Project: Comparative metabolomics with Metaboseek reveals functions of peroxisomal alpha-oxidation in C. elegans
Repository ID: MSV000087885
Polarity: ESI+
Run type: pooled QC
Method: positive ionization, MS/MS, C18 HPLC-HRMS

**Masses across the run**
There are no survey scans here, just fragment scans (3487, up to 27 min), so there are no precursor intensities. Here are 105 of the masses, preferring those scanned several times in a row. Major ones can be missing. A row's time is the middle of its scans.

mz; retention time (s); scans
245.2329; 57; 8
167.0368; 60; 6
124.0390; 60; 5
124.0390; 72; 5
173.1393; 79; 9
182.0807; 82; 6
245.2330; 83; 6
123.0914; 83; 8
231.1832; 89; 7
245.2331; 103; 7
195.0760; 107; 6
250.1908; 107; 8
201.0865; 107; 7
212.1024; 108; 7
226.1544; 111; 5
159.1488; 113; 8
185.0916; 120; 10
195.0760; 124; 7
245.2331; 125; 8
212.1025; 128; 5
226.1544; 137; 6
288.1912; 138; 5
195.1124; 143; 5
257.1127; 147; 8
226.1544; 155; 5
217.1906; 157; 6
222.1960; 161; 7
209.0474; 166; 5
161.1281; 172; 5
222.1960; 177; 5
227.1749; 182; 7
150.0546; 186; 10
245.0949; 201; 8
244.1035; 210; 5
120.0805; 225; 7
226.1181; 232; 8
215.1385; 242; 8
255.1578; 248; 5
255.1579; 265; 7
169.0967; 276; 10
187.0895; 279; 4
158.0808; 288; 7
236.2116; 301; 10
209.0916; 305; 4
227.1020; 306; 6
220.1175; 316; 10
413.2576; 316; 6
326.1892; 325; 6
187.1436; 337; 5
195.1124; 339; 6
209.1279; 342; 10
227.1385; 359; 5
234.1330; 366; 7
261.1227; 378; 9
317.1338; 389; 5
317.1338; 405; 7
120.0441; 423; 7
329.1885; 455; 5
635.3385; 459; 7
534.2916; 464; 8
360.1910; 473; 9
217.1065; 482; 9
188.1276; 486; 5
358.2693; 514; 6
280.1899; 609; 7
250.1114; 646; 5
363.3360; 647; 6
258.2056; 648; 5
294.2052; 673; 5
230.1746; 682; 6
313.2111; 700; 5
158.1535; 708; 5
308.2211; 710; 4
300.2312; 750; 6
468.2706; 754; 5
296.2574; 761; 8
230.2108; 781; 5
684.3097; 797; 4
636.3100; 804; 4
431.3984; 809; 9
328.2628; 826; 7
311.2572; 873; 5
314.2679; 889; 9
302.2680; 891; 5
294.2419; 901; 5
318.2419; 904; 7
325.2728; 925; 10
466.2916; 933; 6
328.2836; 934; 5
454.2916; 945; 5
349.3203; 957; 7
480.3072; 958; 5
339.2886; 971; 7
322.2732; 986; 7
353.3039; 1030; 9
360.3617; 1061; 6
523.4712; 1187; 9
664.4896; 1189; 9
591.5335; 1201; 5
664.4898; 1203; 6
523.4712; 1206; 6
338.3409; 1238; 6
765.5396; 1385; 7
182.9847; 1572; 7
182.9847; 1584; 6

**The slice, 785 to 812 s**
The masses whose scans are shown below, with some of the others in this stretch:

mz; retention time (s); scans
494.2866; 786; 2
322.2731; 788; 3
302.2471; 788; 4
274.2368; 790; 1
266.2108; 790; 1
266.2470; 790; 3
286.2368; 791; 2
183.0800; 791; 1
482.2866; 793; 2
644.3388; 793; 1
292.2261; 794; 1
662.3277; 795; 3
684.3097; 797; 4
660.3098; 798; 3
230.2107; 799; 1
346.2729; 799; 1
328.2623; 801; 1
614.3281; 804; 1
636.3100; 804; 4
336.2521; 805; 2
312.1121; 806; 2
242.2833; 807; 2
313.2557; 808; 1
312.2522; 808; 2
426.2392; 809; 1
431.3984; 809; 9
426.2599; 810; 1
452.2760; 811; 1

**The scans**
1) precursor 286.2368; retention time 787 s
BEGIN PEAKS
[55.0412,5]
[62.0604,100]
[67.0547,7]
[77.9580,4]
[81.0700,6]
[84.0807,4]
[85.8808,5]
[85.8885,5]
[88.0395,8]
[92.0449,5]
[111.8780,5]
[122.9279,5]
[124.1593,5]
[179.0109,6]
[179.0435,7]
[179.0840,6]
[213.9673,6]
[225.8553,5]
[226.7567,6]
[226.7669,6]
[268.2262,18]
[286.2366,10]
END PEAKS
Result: Likely formula C16H31NO3 ([M+H]+, ion C16H32NO3+).
Peaks: 286.2366 precursor | 268.2262 C16H30NO2+ (loss of H2O) | 88.0395 C3H6NO2+ (loss of C13H26O) | 84.0807 C5H10N+ | 81.0700 C6H9+ | 67.0547 C5H7+ | 62.0604 C2H8NO+
Possible structures for C16H31NO3 [M+H]+ (probability): CCCCCCCC(=O)CCCCCC(=O)NCCO (in silico) 9% | CCCCC(=O)CCCCCCCCC(=O)NCCO (in silico) 6% | 2-decyl-N-(2-hydroxyethyl)oxetane-2-carboxamide, CCCCCCCCCCC1(C(=O)NCCO)CCO1 4% | not listed 81%

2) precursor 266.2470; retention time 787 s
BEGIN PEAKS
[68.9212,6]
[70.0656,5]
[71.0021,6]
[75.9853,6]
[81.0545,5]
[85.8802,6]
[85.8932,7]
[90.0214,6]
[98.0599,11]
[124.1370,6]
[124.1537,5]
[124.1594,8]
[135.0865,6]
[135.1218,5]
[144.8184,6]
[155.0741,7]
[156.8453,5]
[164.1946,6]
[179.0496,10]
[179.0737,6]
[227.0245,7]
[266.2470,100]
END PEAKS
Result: The ion is C17H32NO+.

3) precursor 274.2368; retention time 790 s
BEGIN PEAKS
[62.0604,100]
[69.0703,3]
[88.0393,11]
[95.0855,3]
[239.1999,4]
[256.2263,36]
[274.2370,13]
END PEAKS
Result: Likely formula C15H31NO3 ([M+H]+, ion C15H32NO3+). Likely class: Organonitrogen compounds.
Peaks: 274.2370 precursor | 256.2263 C15H30NO2+ (loss of H2O) | 88.0393 C3H6NO2+ (loss of C12H26O) | 62.0604 C2H8NO+
Possible structures for C15H31NO3 [M+H]+ (probability): CCCCCCCCCCC(O)CC(=O)NCCO (in silico) 9% | O=C(CCCCCCCCCCCCO)NCCO (in silico) 9% | not listed 82%

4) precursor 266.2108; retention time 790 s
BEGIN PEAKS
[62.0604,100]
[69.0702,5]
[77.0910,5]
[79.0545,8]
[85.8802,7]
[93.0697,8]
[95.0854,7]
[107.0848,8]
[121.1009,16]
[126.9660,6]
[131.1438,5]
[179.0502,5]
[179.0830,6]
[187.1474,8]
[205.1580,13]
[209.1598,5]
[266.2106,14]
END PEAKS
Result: N-acylethanolamine; NAE 14:3; C16H27NO2; [M+H]+. Double-bond position and branching are not determined.
Peaks: 266.2106 precursor | 205.1580 C14H21O+ (loss of C2H7NO) | 187.1474 C14H19+ | 121.1009 C9H13+ (loss of C7H15NO2) | 107.0848 C8H11+ (loss of C8H17NO2) | 95.0854 C7H11+ (loss of C9H17NO2) | 93.0697 C7H9+ (loss of C9H19NO2) | 79.0545 C6H7+ (loss of C10H21NO2) | 69.0702 C5H9+ (loss of C11H19NO2) | 62.0604 C2H8NO+

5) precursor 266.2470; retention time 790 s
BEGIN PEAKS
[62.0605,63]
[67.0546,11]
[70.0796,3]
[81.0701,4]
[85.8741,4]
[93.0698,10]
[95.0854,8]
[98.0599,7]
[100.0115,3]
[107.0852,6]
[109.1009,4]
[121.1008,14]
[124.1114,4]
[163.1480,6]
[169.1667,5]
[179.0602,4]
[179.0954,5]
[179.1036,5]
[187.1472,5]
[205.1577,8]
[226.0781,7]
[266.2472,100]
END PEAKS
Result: Tentatively the lipid NAE 15:1 (C17H33NO2, [M+H-H2O]+).
Peaks: 266.2472 precursor | 163.1480 C12H19+ (loss of C5H13NO) | 124.1114 C8H14N+ (loss of C9H18O) | 121.1008 C9H13+ (loss of C8H19NO) | 109.1009 C8H13+ (loss of C9H19NO) | 107.0852 C8H11+ (loss of C9H21NO) | 98.0599 C5H8NO+ (loss of C12H24) | 95.0854 C7H11+ (loss of C10H21NO) | 93.0698 C7H9+ (loss of C10H23NO) | 81.0701 C6H9+ (loss of C11H23NO) | 67.0546 C5H7+ (loss of C12H25NO) | 62.0605 C2H8NO+

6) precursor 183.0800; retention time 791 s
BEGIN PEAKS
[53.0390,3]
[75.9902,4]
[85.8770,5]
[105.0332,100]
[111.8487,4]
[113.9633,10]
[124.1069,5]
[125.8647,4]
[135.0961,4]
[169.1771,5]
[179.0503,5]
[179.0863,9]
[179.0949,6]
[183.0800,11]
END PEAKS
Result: Losses from the precursor: C6H6 to 105.0332. Ranked ion formulas (unconfirmed): C13H11O+, score 0.77. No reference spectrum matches.

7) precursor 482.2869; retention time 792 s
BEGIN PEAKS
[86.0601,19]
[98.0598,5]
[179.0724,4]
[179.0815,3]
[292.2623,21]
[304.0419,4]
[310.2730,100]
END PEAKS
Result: Best ion formula, uncertain: C22H45NO8P+. Likely class: Glycerophospholipids.
Peaks: 310.2730 C19H36NO2+ (loss of C3H9O6P) | 292.2623 C19H34NO+ | 98.0598 C5H8NO+ | 86.0601 C4H8NO+

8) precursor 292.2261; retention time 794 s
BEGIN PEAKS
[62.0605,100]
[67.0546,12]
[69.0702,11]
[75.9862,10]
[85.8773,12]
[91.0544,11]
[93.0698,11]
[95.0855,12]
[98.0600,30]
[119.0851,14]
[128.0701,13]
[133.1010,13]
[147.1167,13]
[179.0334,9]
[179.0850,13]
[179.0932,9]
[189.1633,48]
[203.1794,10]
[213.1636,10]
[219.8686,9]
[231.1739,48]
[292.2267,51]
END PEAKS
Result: Fragments are those of a N-acylethanolamine. Mass fits NAE 16:4, C18H29NO2, as [M+H]+.
Peaks: 292.2267 precursor | 231.1739 C16H23O+ (loss of C2H7NO) | 213.1636 C16H21+ | 203.1794 C15H23+ (loss of C3H7NO2) | 189.1633 C14H21+ (loss of C4H9NO2) | 147.1167 C11H15+ (loss of C7H15NO2) | 133.1010 C10H13+ (loss of C8H17NO2) | 128.0701 C6H10NO2+ (loss of C12H20) | 119.0851 C9H11+ (loss of C9H19NO2) | 98.0600 C5H8NO+ (loss of C13H22O) | 95.0855 C7H11+ (loss of C11H19NO2) | 93.0698 C7H9+ (loss of C11H21NO2) | 91.0544 C7H7+ | 69.0702 C5H9+ | 67.0546 C5H7+ | 62.0605 C2H8NO+

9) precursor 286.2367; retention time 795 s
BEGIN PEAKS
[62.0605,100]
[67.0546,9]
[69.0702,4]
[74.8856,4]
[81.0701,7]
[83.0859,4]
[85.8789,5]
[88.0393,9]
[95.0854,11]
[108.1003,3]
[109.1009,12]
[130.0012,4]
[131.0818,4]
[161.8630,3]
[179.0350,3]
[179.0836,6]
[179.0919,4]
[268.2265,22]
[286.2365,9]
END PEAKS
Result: Likely formula C16H31NO3 ([M+H]+, ion C16H32NO3+). Likely class: Organonitrogen compounds.
Peaks: 286.2365 precursor | 268.2265 C16H30NO2+ (loss of H2O) | 109.1009 C8H13+ (loss of C8H19NO3) | 95.0854 C7H11+ (loss of C9H21NO3) | 88.0393 C3H6NO2+ (loss of C13H26O) | 83.0859 C6H11+ | 81.0701 C6H9+ | 67.0546 C5H7+ | 62.0605 C2H8NO+

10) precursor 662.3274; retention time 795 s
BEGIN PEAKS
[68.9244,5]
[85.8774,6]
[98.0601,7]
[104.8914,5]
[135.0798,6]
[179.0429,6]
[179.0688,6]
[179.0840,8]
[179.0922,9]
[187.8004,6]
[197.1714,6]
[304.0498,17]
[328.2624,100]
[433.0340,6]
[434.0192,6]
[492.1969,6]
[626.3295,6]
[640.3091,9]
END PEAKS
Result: By mass alone: 135.0798 C9H11O+, 98.0601 C5H8NO+. No formula scored well. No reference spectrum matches.

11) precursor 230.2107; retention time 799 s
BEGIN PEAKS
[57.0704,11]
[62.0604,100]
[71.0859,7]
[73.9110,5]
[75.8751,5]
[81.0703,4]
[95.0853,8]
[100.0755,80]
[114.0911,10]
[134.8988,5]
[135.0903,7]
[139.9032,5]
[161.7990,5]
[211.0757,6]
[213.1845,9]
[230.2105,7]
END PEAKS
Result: Tentatively N-(2-hydroxyethyl)undecanamide, CCCCCCCCCCC(=O)NCCO or a related isomer (C13H27NO2, [M+H]+). Likely class: Organonitrogen compounds.
Peaks: 230.2105 precursor | 213.1845 C13H25O2+ (loss of NH3) | 114.0911 C6H12NO+ (loss of C7H16O) | 100.0755 C5H10NO+ (loss of C8H18O) | 95.0853 C7H11+ | 81.0703 C6H9+ | 71.0859 C5H11+ (loss of C8H17NO2) | 62.0604 C2H8NO+ (loss of C11H20O) | 57.0704 C4H9+ (loss of C9H19NO2)

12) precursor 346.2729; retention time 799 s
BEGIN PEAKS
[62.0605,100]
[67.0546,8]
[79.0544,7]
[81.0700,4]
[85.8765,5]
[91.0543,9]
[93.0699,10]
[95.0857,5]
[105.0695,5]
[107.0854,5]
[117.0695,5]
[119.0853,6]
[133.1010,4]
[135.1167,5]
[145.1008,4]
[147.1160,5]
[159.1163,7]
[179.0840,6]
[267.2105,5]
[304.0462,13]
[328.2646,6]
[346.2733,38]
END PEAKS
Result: N-acylethanolamine; NAE 20:5; C22H35NO2; [M+H]+.
Peaks: 346.2733 precursor | 267.2105 C20H27+ | 159.1163 C12H15+ (loss of C10H21NO2) | 147.1160 C11H15+ (loss of C11H21NO2) | 145.1008 C11H13+ | 135.1167 C10H15+ | 133.1010 C10H13+ | 119.0853 C9H11+ | 117.0695 C9H9+ | 107.0854 C8H11+ | 105.0695 C8H9+ | 95.0857 C7H11+ | 93.0699 C7H9+ | 91.0543 C7H7+ | 81.0700 C6H9+ | 79.0544 C6H7+ | 67.0546 C5H7+ | 62.0605 C2H8NO+

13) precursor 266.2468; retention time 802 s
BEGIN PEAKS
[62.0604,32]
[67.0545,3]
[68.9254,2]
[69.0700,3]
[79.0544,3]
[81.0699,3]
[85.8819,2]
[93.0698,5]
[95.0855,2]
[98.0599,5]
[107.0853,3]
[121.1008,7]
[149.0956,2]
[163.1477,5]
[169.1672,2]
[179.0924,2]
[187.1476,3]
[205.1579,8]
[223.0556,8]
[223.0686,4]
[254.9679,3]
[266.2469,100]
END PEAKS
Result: Tentatively the lipid NAE 15:1 (C17H33NO2, [M+H-H2O]+).
Peaks: 266.2469 precursor | 163.1477 C12H19+ (loss of C5H13NO) | 121.1008 C9H13+ (loss of C8H19NO) | 107.0853 C8H11+ (loss of C9H21NO) | 98.0599 C5H8NO+ (loss of C12H24) | 95.0855 C7H11+ (loss of C10H21NO) | 93.0698 C7H9+ (loss of C10H23NO) | 81.0699 C6H9+ (loss of C11H23NO) | 79.0544 C6H7+ (loss of C11H25NO) | 69.0700 C5H9+ (loss of C12H23NO) | 67.0545 C5H7+ (loss of C12H25NO) | 62.0604 C2H8NO+

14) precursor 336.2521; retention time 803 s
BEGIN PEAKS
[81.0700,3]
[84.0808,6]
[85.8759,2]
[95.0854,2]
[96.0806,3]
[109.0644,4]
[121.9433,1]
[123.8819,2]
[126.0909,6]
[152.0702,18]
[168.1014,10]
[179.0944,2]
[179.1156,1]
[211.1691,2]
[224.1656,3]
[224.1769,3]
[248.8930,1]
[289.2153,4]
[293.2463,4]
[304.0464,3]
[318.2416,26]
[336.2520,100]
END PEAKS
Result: Likely formula C20H33NO3 ([M+H]+, ion C20H34NO3+).
Peaks: 336.2520 precursor | 318.2416 C20H32NO2+ (loss of H2O) | 293.2463 C19H33O2+ (loss of HNCO) | 289.2153 C19H29O2+ (loss of CH5NO) | 211.1691 C13H23O2+ (loss of C7H11NO) | 168.1014 C9H14NO2+ (loss of C11H20O) | 152.0702 C8H10NO2+ (loss of C12H24O) | 126.0909 C7H12NO+ | 109.0644 C7H9O+ | 96.0806 C6H10N+ | 95.0854 C7H11+ | 84.0808 C5H10N+ | 81.0700 C6H9+

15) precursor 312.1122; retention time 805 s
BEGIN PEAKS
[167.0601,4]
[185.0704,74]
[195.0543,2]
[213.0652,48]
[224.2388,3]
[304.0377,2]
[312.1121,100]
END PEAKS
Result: Likely formula C20H13N3O ([M+H]+, ion C20H14N3O+).
Peaks: 312.1121 precursor | 185.0704 C11H9N2O+ (loss of C9H5N) | 167.0601 C11H7N2+ (loss of C9H7NO)
Possible structures for C20H13N3O [M+H]+ (probability): (1H-Indol-3-yl)(9H-pyrido[3,4-b]indol-1-yl)methanone, O=C(c1c[nH]c2ccccc12)c1nccc2c1[nH]c1ccccc12 16% | Marinoquinoline F, O=C(c1c[nH]c2ccccc12)c1nc2ccccc2c2cc[nH]c12 10% | not listed 74%

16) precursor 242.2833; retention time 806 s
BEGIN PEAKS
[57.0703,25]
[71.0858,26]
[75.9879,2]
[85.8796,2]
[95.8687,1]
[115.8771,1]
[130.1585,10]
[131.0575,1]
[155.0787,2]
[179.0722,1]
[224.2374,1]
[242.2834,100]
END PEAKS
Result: The ion is C16H36N+. Likely class: Organonitrogen compounds.
Peaks: 242.2834 precursor | 130.1585 C8H20N+ (loss of C8H16) | 71.0858 C5H11+ (loss of C11H25N) | 57.0703 C4H9+ (loss of C12H27N)

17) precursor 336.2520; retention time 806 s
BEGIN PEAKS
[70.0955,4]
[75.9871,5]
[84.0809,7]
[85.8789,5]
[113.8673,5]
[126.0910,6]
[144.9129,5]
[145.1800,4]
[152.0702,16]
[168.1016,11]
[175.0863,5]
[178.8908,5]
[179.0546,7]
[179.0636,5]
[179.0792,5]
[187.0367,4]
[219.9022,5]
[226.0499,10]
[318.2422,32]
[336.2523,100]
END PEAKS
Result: The ion is C20H34NO3+.

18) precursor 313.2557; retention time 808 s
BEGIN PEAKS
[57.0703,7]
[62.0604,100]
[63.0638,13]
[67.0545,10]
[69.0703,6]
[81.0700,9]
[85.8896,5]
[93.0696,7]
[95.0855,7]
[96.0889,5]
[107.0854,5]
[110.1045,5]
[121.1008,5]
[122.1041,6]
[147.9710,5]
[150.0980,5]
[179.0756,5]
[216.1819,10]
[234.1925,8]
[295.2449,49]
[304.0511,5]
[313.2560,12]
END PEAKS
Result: Tentatively the lipid NAE 16:2;O (C18H33NO3, [M+H]+). The selected precursor is its M+1 isotope peak.

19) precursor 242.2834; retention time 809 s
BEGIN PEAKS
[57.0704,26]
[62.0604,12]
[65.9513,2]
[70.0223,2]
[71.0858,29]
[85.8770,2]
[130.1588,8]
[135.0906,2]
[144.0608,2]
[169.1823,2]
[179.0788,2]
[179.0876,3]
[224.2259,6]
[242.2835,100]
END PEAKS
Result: By mass alone: 130.1588 C8H20N+, 71.0858 C5H11+. No formula scored well. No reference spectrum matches.

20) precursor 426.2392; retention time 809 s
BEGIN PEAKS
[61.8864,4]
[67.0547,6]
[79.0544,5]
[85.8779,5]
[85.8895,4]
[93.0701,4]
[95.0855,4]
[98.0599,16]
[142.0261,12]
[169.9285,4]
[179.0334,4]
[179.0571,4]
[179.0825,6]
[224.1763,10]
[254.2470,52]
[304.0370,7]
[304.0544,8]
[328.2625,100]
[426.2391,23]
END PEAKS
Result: Losses from the precursor: H3PO4 to 328.2625. Ranked ion formulas (unconfirmed): C22H37NO5P+, score 0.70. Under C22H37NO5P+: assigned product ions: 328.2625 C22H34NO+, 254.2470 C16H32NO+, 179.0825 C7H16O3P+, 142.0261 C2H9NO4P+, 98.0599 C5H8NO+, 95.0855 C7H11+, 93.0701 C7H9+, 79.0544 C6H7+, 67.0547 C5H7+. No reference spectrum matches.

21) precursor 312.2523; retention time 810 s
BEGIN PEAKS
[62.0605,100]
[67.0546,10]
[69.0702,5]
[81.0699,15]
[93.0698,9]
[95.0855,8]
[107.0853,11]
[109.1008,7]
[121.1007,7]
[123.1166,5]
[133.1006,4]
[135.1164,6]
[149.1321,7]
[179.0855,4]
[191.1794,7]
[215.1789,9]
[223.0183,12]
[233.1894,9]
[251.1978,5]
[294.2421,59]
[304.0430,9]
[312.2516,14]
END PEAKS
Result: Tentatively the lipid NAE 16:2;O (C18H33NO3, [M+H]+).
Peaks: 312.2516 precursor | 294.2421 C18H32NO2+ (loss of H2O) | 233.1894 C16H25O+ | 215.1789 C16H23+ | 191.1794 C14H23+ (loss of C4H11NO3) | 149.1321 C11H17+ (loss of C7H17NO3) | 135.1164 C10H15+ (loss of C8H19NO3) | 133.1006 C10H13+ | 123.1166 C9H15+ (loss of C9H19NO3) | 121.1007 C9H13+ (loss of C9H21NO3) | 109.1008 C8H13+ | 107.0853 C8H11+ | 95.0855 C7H11+ | 93.0698 C7H9+ | 81.0699 C6H9+ | 69.0702 C5H9+ | 67.0546 C5H7+ | 62.0605 C2H8NO+

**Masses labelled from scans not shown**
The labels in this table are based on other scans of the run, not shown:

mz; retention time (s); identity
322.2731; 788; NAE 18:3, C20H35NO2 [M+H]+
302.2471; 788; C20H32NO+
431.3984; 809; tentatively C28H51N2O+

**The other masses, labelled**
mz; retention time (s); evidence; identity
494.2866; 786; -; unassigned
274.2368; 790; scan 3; probably C15H31NO3 [M+H]+
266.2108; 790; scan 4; NAE 14:3, C16H27NO2 [M+H]+
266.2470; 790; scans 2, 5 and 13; tentatively NAE 15:1, C17H33NO2 [M+H-H2O]+
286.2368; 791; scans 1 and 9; probably C16H31NO3 [M+H]+
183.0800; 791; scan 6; unassigned
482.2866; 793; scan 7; tentatively C22H45NO8P+
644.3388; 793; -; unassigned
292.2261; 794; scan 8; NAE 16:4, C18H29NO2 [M+H]+
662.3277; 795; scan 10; unassigned
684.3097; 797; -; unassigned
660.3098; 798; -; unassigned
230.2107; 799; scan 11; tentatively N-(2-hydroxyethyl)undecanamide or an isomer, C13H27NO2 [M+H]+
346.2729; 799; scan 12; NAE 20:5, C22H35NO2 [M+H]+
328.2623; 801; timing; probably [M+H-H2O]+ of the molecule that gives 346.2729 (NAE 20:5)
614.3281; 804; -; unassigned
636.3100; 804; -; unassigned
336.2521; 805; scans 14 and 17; probably C20H33NO3 [M+H]+
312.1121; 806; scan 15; probably C20H13N3O [M+H]+
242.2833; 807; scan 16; C16H36N+
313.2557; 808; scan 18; perhaps an isotope peak of C18H34NO3+
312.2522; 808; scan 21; tentatively NAE 16:2;O, C18H33NO3 [M+H]+
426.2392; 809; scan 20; unassigned
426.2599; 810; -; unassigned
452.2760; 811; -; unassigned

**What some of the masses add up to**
- At 799 s, 2 masses probably come from one molecule, NAE 20:5 (C22H35NO2): 346.2729 [M+H]+ and 328.2623 [M+H-H2O]+.